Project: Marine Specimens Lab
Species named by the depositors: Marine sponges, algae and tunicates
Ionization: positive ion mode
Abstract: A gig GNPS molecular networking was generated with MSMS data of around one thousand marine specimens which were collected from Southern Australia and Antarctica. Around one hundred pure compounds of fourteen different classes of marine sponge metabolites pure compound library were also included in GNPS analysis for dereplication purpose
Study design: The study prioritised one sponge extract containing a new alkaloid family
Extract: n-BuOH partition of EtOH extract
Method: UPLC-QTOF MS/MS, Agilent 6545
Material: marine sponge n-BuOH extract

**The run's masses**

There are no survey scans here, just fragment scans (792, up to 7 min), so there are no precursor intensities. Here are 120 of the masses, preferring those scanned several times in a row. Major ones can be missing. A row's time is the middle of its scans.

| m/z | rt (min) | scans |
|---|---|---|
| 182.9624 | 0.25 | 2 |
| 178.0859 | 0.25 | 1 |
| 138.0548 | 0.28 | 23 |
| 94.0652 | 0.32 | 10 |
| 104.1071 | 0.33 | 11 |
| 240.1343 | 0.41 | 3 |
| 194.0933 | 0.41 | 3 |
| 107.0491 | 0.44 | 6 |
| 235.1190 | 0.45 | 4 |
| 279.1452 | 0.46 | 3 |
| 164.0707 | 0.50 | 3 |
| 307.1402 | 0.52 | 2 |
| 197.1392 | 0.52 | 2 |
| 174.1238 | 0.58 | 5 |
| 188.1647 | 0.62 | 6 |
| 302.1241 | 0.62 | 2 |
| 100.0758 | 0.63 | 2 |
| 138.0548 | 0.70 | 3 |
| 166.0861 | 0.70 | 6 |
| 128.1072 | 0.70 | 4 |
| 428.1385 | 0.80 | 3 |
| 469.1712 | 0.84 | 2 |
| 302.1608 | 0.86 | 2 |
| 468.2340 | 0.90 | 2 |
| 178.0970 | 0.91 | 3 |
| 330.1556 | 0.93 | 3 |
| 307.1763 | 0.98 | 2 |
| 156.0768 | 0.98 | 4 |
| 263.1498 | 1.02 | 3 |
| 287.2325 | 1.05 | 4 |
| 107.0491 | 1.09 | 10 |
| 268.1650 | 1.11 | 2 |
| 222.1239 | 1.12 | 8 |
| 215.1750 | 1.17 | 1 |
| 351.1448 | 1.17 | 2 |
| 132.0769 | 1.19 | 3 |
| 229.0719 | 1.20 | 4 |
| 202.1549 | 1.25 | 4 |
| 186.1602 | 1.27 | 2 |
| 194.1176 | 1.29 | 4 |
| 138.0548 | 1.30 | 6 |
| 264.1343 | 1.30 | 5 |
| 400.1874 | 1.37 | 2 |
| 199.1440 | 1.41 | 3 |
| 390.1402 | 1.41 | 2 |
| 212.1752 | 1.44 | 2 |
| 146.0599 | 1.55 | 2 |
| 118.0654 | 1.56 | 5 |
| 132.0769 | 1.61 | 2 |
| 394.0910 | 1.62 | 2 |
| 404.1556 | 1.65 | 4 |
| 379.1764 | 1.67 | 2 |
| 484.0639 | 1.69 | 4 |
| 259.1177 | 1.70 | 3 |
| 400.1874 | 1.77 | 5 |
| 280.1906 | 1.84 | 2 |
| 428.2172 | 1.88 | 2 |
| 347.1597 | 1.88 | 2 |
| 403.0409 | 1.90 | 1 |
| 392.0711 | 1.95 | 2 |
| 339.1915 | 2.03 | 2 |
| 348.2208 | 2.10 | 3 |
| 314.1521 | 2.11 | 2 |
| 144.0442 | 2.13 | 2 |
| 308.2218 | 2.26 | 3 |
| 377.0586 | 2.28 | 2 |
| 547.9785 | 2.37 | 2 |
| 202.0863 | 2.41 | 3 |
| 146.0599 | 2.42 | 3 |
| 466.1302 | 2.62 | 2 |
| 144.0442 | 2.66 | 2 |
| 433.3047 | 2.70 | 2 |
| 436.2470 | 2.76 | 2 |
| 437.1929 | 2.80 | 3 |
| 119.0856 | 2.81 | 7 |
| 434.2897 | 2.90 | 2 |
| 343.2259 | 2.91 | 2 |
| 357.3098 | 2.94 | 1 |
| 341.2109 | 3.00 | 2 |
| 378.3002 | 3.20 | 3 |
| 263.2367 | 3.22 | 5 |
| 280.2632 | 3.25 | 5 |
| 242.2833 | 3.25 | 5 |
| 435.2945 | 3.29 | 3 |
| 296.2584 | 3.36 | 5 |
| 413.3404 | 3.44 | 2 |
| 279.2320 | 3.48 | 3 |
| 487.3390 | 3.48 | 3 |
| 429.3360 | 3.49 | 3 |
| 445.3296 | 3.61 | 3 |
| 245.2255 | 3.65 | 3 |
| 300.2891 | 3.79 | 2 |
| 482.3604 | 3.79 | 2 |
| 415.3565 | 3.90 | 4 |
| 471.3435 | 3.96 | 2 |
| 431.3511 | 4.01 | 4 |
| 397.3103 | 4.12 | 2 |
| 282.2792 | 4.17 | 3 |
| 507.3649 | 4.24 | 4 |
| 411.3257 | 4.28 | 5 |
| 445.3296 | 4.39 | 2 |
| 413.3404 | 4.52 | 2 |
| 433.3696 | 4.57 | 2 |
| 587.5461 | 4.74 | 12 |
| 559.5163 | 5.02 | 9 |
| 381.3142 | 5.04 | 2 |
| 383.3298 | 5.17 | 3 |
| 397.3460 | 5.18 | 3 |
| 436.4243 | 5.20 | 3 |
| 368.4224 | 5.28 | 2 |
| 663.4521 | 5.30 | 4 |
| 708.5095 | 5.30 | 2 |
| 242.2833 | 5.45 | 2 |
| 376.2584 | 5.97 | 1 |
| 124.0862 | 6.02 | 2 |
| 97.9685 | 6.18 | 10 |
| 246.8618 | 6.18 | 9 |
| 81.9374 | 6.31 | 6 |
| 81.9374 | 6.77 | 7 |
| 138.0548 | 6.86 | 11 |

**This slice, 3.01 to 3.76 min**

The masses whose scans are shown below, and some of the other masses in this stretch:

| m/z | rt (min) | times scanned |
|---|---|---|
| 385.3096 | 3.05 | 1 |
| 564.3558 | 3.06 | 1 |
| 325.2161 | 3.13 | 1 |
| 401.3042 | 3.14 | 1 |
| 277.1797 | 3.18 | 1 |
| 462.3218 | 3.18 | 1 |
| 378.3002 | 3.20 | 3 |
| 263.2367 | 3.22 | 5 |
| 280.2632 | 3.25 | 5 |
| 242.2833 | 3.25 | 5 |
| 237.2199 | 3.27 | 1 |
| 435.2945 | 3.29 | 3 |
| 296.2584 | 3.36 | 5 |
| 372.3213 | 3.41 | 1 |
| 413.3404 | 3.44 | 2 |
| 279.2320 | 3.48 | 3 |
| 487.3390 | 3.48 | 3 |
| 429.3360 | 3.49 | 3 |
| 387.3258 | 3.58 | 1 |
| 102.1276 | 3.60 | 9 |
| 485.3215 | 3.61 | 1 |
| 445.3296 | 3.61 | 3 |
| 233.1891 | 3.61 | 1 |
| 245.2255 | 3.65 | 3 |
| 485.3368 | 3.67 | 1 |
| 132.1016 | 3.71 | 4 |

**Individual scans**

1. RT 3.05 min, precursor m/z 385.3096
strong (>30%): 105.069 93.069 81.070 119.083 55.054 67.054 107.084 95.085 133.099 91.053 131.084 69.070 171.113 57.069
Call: Tentative composition C26H41O2+. This ion alone may not settle the call.
Peak assignments:
- 55.054 = C4H7+
- 57.069 = C4H9+
- 67.054 = C5H7+
- 69.070 = C5H9+
- 81.070 = C6H9+
- 91.053 = C7H7+
- 93.069 = C7H9+
- 95.085 = C7H11+
- 105.069 = C8H9+
- 107.084 = C8H11+
- 131.084 = C10H11+

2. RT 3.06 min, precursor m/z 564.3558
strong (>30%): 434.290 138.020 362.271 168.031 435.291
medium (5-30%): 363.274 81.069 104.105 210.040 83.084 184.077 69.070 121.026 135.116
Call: By mass alone: 83.084 C6H11+, 69.070 C5H9+. No confident formula. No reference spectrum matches.

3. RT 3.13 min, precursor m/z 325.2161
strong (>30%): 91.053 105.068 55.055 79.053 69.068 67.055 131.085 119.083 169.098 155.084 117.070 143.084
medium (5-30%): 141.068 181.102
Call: Composition C22H29O2+; not identified further.
Peak assignments:
- 55.055 = C4H7+
- 67.055 = C5H7+
- 79.053 = C6H7+
- 91.053 = C7H7+
- 117.070 = C9H9+
- 131.085 = C10H11+
- 141.068 = C11H9+
- 143.084 = C11H11+
- 155.084 = C12H11+
- 181.102 = C14H13+

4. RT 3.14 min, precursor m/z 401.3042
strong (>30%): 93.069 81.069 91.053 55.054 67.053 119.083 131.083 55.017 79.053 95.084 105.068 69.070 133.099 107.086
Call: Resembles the [M+H]+ spectrum of Ergosterol peroxide (CC(C)C(C)C=CC(C)C1CCC2C1(C)CCC1C23C=CC2(CC(O)CCC12C)OO3, m/z 429.3363); the precursor differs by -C2H4. So [M+H]+ of C26H40O3. The scaffold is a hypothesis.
Peak assignments:
- 55.017 = C3H3O+
- 55.054 = C4H7+
- 67.053 = C5H7+
- 69.070 = C5H9+
- 79.053 = C6H7+
- 81.069 = C6H9+
- 91.053 = C7H7+
- 93.069 = C7H9+
- 107.086 = C8H11+

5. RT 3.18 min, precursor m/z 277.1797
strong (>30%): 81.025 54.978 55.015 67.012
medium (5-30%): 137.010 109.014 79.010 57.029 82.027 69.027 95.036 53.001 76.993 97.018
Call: Composition C17H25O3+; not identified further. A better scan would help confirm this. Much of the strong signal is not assigned to this ion.

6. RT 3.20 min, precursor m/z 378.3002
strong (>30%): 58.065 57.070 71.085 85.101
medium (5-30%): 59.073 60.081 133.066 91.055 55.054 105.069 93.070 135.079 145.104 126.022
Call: Composition C23H40NO3+; not identified further.
Peak assignments:
- 55.054 = C4H7+
- 57.070 = C4H9+
- 58.065 = C3H8N+
- 60.081 = C3H10N+
- 71.085 = C5H11+
- 85.101 = C6H13+
- 91.055 = C7H7+
- 93.070 = C7H9+
- 105.069 = C8H9+
- 133.066 = C9H9O+

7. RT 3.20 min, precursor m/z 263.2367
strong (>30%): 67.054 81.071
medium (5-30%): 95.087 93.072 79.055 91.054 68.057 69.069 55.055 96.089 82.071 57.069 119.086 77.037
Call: Composition C18H31O+; not identified further.
Peak assignments:
- 55.055 = C4H7+
- 57.069 = C4H9+
- 67.054 = C5H7+
- 69.069 = C5H9+
- 79.055 = C6H7+
- 81.071 = C6H9+
- 91.054 = C7H7+
- 95.087 = C7H11+
- 119.086 = C9H11+

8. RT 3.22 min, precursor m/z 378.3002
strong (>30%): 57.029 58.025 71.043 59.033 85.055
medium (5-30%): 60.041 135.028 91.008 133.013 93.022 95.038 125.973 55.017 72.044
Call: Composition C23H40NO3+; not identified further. A better scan would help confirm this. Much of the strong signal is not assigned to this ion.

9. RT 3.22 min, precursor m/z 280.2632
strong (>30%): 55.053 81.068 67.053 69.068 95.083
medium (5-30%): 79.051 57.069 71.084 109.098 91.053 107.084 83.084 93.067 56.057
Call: Composition C18H34NO+; not identified further.
Peak assignments:
- 55.053 = C4H7+
- 57.069 = C4H9+
- 67.053 = C5H7+
- 81.068 = C6H9+
- 91.053 = C7H7+
- 107.084 = C8H11+

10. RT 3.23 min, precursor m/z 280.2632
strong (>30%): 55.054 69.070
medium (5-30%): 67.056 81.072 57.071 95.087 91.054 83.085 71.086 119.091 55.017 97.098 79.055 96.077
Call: Composition C18H34NO+; not identified further.
Peak assignments:
- 55.017 = C3H3O+
- 55.054 = C4H7+
- 57.071 = C4H9+
- 69.070 = C5H9+
- 71.086 = C5H11+
- 79.055 = C6H7+
- 83.085 = C6H11+
- 91.054 = C7H7+

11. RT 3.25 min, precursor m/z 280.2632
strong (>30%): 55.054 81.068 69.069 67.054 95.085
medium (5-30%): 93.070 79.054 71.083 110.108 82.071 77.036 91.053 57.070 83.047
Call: Composition C18H34NO+; not identified further.
Peak assignments:
- 55.054 = C4H7+
- 57.070 = C4H9+
- 67.054 = C5H7+
- 69.069 = C5H9+
- 79.054 = C6H7+
- 91.053 = C7H7+
- 93.070 = C7H9+
- 95.085 = C7H11+

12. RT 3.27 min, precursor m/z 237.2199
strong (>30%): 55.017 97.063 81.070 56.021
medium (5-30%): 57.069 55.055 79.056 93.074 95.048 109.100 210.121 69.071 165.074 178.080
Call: Tentative composition C16H29O+.
Peak assignments:
- 55.017 = C3H3O+
- 55.055 = C4H7+
- 57.069 = C4H9+
- 81.070 = C6H9+
- 95.048 = C6H7O+
- 97.063 = C6H9O+
- 109.100 = C8H13+

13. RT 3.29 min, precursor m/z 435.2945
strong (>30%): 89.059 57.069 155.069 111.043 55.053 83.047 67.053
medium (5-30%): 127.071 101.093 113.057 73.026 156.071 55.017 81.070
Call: Likely formula C22H42O8 ([M+H]+, ion C22H43O8+).
Structure candidates for C22H42O8 [M+H]+, most likely first:
- Bis[2-(2-butoxyethoxy)ethyl] hexandioate, CCCCOCCOCCOC(=O)CCCCC(=O)OCCOCCOCCCC: 17%
- none of these: 83%
Peak assignments:
- 55.017 = C3H3O+
- 55.053 = C4H7+
- 57.069 = C4H9+
- 67.053 = C5H7+
- 81.070 = C6H9+
- 89.059 = C4H9O2+
- 111.043 = C6H7O2+
- 155.069 = C8H11O3+

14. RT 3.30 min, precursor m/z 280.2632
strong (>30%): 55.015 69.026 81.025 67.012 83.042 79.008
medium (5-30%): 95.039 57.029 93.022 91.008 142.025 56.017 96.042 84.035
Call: Composition C18H34NO+; not identified further. A better scan would help confirm this. Much of the strong signal is not assigned to this ion.

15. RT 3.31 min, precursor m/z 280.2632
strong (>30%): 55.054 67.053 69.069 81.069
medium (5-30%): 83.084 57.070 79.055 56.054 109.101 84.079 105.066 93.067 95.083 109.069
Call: Composition C18H34NO+; not identified further.
Peak assignments:
- 55.054 = C4H7+
- 57.070 = C4H9+
- 67.053 = C5H7+
- 69.069 = C5H9+
- 79.055 = C6H7+
- 81.069 = C6H9+
- 83.084 = C6H11+
- 109.101 = C8H13+

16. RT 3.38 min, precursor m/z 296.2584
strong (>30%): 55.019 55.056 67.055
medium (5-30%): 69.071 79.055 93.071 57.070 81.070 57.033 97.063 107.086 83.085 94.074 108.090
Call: Composition C18H34NO2+; not identified further.
Peak assignments:
- 55.019 = C3H3O+
- 57.033 = C3H5O+
- 57.070 = C4H9+
- 67.055 = C5H7+
- 69.071 = C5H9+
- 79.055 = C6H7+
- 81.070 = C6H9+
- 83.085 = C6H11+
- 93.071 = C7H9+
- 107.086 = C8H11+

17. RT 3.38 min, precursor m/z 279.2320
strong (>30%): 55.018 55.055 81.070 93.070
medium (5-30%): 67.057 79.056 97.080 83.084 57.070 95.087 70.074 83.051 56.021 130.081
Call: Composition C18H31O2+; not identified further.
Peak assignments:
- 55.018 = C3H3O+
- 55.055 = C4H7+
- 57.070 = C4H9+
- 79.056 = C6H7+
- 81.070 = C6H9+
- 83.084 = C6H11+
- 93.070 = C7H9+

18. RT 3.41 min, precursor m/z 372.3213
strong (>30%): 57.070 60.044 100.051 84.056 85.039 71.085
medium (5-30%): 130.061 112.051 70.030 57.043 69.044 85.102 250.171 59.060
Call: By mass alone: 85.102 C6H13+, 85.039 C3H5N2O+, 71.085 C5H11+, 69.044 C3H5N2+, 60.044 C2H6NO+, 59.060 C2H7N2+, 57.070 C4H9+. Formula candidates: C20H42N3O3+, score 0.33. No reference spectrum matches.

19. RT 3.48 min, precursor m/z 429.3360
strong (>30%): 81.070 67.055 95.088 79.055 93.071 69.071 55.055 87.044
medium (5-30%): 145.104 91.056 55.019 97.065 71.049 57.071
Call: Composition C28H45O3+; not identified further.
Peak assignments:
- 55.055 = C4H7+
- 57.071 = C4H9+
- 67.055 = C5H7+
- 71.049 = C4H7O+
- 79.055 = C6H7+
- 81.070 = C6H9+
- 87.044 = C4H7O2+
- 97.065 = C6H9O+

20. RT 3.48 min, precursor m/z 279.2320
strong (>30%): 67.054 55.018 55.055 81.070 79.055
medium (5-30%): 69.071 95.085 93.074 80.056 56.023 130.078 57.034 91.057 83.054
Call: Composition C18H31O2+; not identified further.
Peak assignments:
- 55.018 = C3H3O+
- 55.055 = C4H7+
- 57.034 = C3H5O+
- 67.054 = C5H7+
- 69.071 = C5H9+
- 79.055 = C6H7+
- 81.070 = C6H9+
- 95.085 = C7H11+

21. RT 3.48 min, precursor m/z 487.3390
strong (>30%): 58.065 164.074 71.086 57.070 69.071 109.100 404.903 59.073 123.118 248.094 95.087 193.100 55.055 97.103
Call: Tentative composition C30H47O5+. Much of the strong signal is not assigned to this ion.

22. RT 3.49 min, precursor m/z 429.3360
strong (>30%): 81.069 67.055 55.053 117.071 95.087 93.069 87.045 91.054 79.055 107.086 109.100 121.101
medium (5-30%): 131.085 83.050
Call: Likely formula C28H44O3 ([M+H]+, ion C28H45O3+).
Structure candidates for C28H44O3 [M+H]+, most likely first:
- Ergosterol peroxide, CC(C)C(C)C=CC(C)C1CCC2C1(C)CCC1C23C=CC2(CC(O)CCC12C)OO3: 46%
- Nandrolone decanoate, CCCCCCCCCC(=O)OC1CCC2C3CCC4=CC(=O)CCC4C3CCC12C: 30%
- 1alpha,25-dihydroxyvitamin D2, C=C1C(=CC=C2CCCC3(C)C2CCC3C(C)C=CC(C)C(C)(C)O)CC(O)CC1O: 6%
- C=C1C(=CC=C2CCCC3(C)C2CCC3C2(CCCC(C)(C)O)CC2)CC(O)CC1O: 3%
- none of these: 15%
Peak assignments:
- 55.053 = C4H7+
- 67.055 = C5H7+
- 79.055 = C6H7+
- 81.069 = C6H9+
- 83.050 = C5H7O+
- 87.045 = C4H7O2+
- 91.054 = C7H7+
- 93.069 = C7H9+
- 107.086 = C8H11+
- 109.100 = C8H13+
- 121.101 = C9H13+
- 131.085 = C10H11+

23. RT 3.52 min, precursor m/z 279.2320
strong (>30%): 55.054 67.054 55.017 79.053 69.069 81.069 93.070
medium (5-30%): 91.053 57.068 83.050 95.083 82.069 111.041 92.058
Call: Composition C18H31O2+; not identified further.
Peak assignments:
- 55.017 = C3H3O+
- 55.054 = C4H7+
- 57.068 = C4H9+
- 67.054 = C5H7+
- 69.069 = C5H9+
- 79.053 = C6H7+
- 81.069 = C6H9+
- 83.050 = C5H7O+
- 91.053 = C7H7+
- 93.070 = C7H9+

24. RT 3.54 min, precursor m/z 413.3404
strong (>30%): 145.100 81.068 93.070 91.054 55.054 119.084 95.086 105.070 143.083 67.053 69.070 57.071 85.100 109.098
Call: Tentative composition C28H45O2+.
Peak assignments:
- 55.054 = C4H7+
- 57.071 = C4H9+
- 67.053 = C5H7+
- 69.070 = C5H9+
- 81.068 = C6H9+
- 85.100 = C6H13+
- 91.054 = C7H7+
- 93.070 = C7H9+
- 95.086 = C7H11+
- 105.070 = C8H9+
- 119.084 = C9H11+
- 145.100 = C11H13+

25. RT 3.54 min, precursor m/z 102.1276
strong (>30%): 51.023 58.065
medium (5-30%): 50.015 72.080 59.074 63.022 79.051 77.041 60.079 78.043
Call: Likely formula C6H15N ([M+H]+, ion C6H16N+).

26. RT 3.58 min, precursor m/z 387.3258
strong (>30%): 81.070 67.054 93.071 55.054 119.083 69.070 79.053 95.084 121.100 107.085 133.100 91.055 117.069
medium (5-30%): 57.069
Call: Composition C26H43O2+; not identified further.
Peak assignments:
- 55.054 = C4H7+
- 57.069 = C4H9+
- 67.054 = C5H7+
- 69.070 = C5H9+
- 79.053 = C6H7+
- 81.070 = C6H9+
- 91.055 = C7H7+
- 93.071 = C7H9+
- 95.084 = C7H11+
- 107.085 = C8H11+
- 117.069 = C9H9+
- 121.100 = C9H13+
- 133.100 = C10H13+

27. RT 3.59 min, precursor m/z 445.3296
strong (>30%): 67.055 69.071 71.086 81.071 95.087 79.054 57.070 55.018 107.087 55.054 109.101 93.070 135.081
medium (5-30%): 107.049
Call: Tentative composition C28H45O4+.
Structure candidates for C28H48O6 [M+H-2H2O]+, most likely first:
- ecraprost, CCCCCC(O)C=CC1C(CCCCCCC(=O)OCCCC)=C(OC(=O)CCC)CC1O: 25%
- none of these: 75%
Peak assignments:
- 55.018 = C3H3O+
- 55.054 = C4H7+
- 57.070 = C4H9+
- 67.055 = C5H7+
- 71.086 = C5H11+
- 79.054 = C6H7+
- 81.071 = C6H9+
- 93.070 = C7H9+
- 107.049 = C7H7O+
- 107.087 = C8H11+
- 109.101 = C8H13+
- 135.081 = C9H11O+

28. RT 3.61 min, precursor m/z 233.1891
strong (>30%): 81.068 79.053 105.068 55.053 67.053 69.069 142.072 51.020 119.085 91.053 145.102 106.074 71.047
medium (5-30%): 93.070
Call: Tentative composition C16H25O+. Much of the strong signal is not assigned to this ion.

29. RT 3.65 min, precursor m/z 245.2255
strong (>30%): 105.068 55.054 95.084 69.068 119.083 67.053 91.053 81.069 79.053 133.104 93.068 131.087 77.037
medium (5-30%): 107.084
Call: Composition C18H29+; not identified further. Much of the strong signal is not assigned to this ion.

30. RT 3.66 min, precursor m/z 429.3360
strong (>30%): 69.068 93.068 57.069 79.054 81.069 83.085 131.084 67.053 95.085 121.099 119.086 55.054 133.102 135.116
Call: Likely formula C28H44O3 ([M+H]+, ion C28H45O3+).
Structure candidates for C28H44O3 [M+H]+, most likely first:
- Ergosterol peroxide, CC(C)C(C)C=CC(C)C1CCC2C1(C)CCC1C23C=CC2(CC(O)CCC12C)OO3: 46%
- CC(C)C(C)C=CC(C)C1CCC2C(=CC3OOCC4=C3CC(O)CC4)CCCC21C: 4%
- C=C1CCC(O)CC12OOC2C=C1CCCC2(C)C1CCC2C(C)C=CC(C)C(C)C: 3%
- CC1=C(C2C=C3C(CCC4(C)C3CCC4C(C)C=CC(C)C(C)C)OO2)CC(O)CC1: 3%
- none of these: 44%
Peak assignments:
- 55.054 = C4H7+
- 57.069 = C4H9+
- 67.053 = C5H7+
- 69.068 = C5H9+
- 79.054 = C6H7+
- 81.069 = C6H9+
- 83.085 = C6H11+
- 93.068 = C7H9+
- 95.085 = C7H11+
- 119.086 = C9H11+
- 133.102 = C10H13+
- 135.116 = C10H15+

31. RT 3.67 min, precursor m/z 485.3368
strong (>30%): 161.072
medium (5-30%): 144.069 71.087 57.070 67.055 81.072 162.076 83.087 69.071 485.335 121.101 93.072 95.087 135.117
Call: By mass alone: 135.117 C10H15+, 95.087 C7H11+, 71.087 C5H11+, 67.055 C5H7+, 57.070 C4H9+. Formula candidates: C29H45N2O4+, score 0.13. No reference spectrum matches.

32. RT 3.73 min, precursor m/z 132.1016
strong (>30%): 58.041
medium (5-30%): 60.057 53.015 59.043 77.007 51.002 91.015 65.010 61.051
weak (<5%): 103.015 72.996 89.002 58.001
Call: Composition C6H14NO2+; not identified further.

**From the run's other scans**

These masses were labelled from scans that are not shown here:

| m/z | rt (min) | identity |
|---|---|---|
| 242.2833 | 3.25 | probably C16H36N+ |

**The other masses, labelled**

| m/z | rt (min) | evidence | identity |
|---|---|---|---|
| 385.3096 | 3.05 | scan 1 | tentatively C26H41O2+ |
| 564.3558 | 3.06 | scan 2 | no label |
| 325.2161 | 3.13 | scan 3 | C22H29O2+ |
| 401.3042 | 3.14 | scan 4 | probably C26H40O3 [M+H]+ |
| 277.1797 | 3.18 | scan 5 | probably C17H25O3+ (the spectrum may be mixed) |
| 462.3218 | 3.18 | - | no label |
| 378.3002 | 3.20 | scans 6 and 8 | C23H40NO3+ |
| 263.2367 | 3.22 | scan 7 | C18H31O+ |
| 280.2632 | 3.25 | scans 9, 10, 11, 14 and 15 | C18H34NO+ |
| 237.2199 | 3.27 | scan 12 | tentatively C16H29O+ |
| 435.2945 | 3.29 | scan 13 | probably C22H42O8 [M+H]+ |
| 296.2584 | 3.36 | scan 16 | C18H34NO2+ |
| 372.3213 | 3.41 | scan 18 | no label |
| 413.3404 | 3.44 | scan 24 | tentatively C28H45O2+ |
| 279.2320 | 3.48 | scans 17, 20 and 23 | C18H31O2+ |
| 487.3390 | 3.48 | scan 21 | tentatively C30H47O5+ (the spectrum may be mixed) |
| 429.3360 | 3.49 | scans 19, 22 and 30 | probably C28H44O3 [M+H]+ |
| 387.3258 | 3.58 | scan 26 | C26H43O2+ |
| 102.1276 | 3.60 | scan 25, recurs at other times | probably C6H15N [M+H]+ (perhaps background, or a peak's tail) |
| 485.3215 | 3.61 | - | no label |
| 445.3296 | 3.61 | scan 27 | tentatively C28H45O4+ |
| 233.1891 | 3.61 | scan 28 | tentatively C16H25O+ (the spectrum may be mixed) |
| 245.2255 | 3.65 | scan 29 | probably C18H29+ (the spectrum may be mixed) |
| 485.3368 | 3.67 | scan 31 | no label |
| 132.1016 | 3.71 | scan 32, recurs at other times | C6H14NO2+ (perhaps background, or a peak's tail) |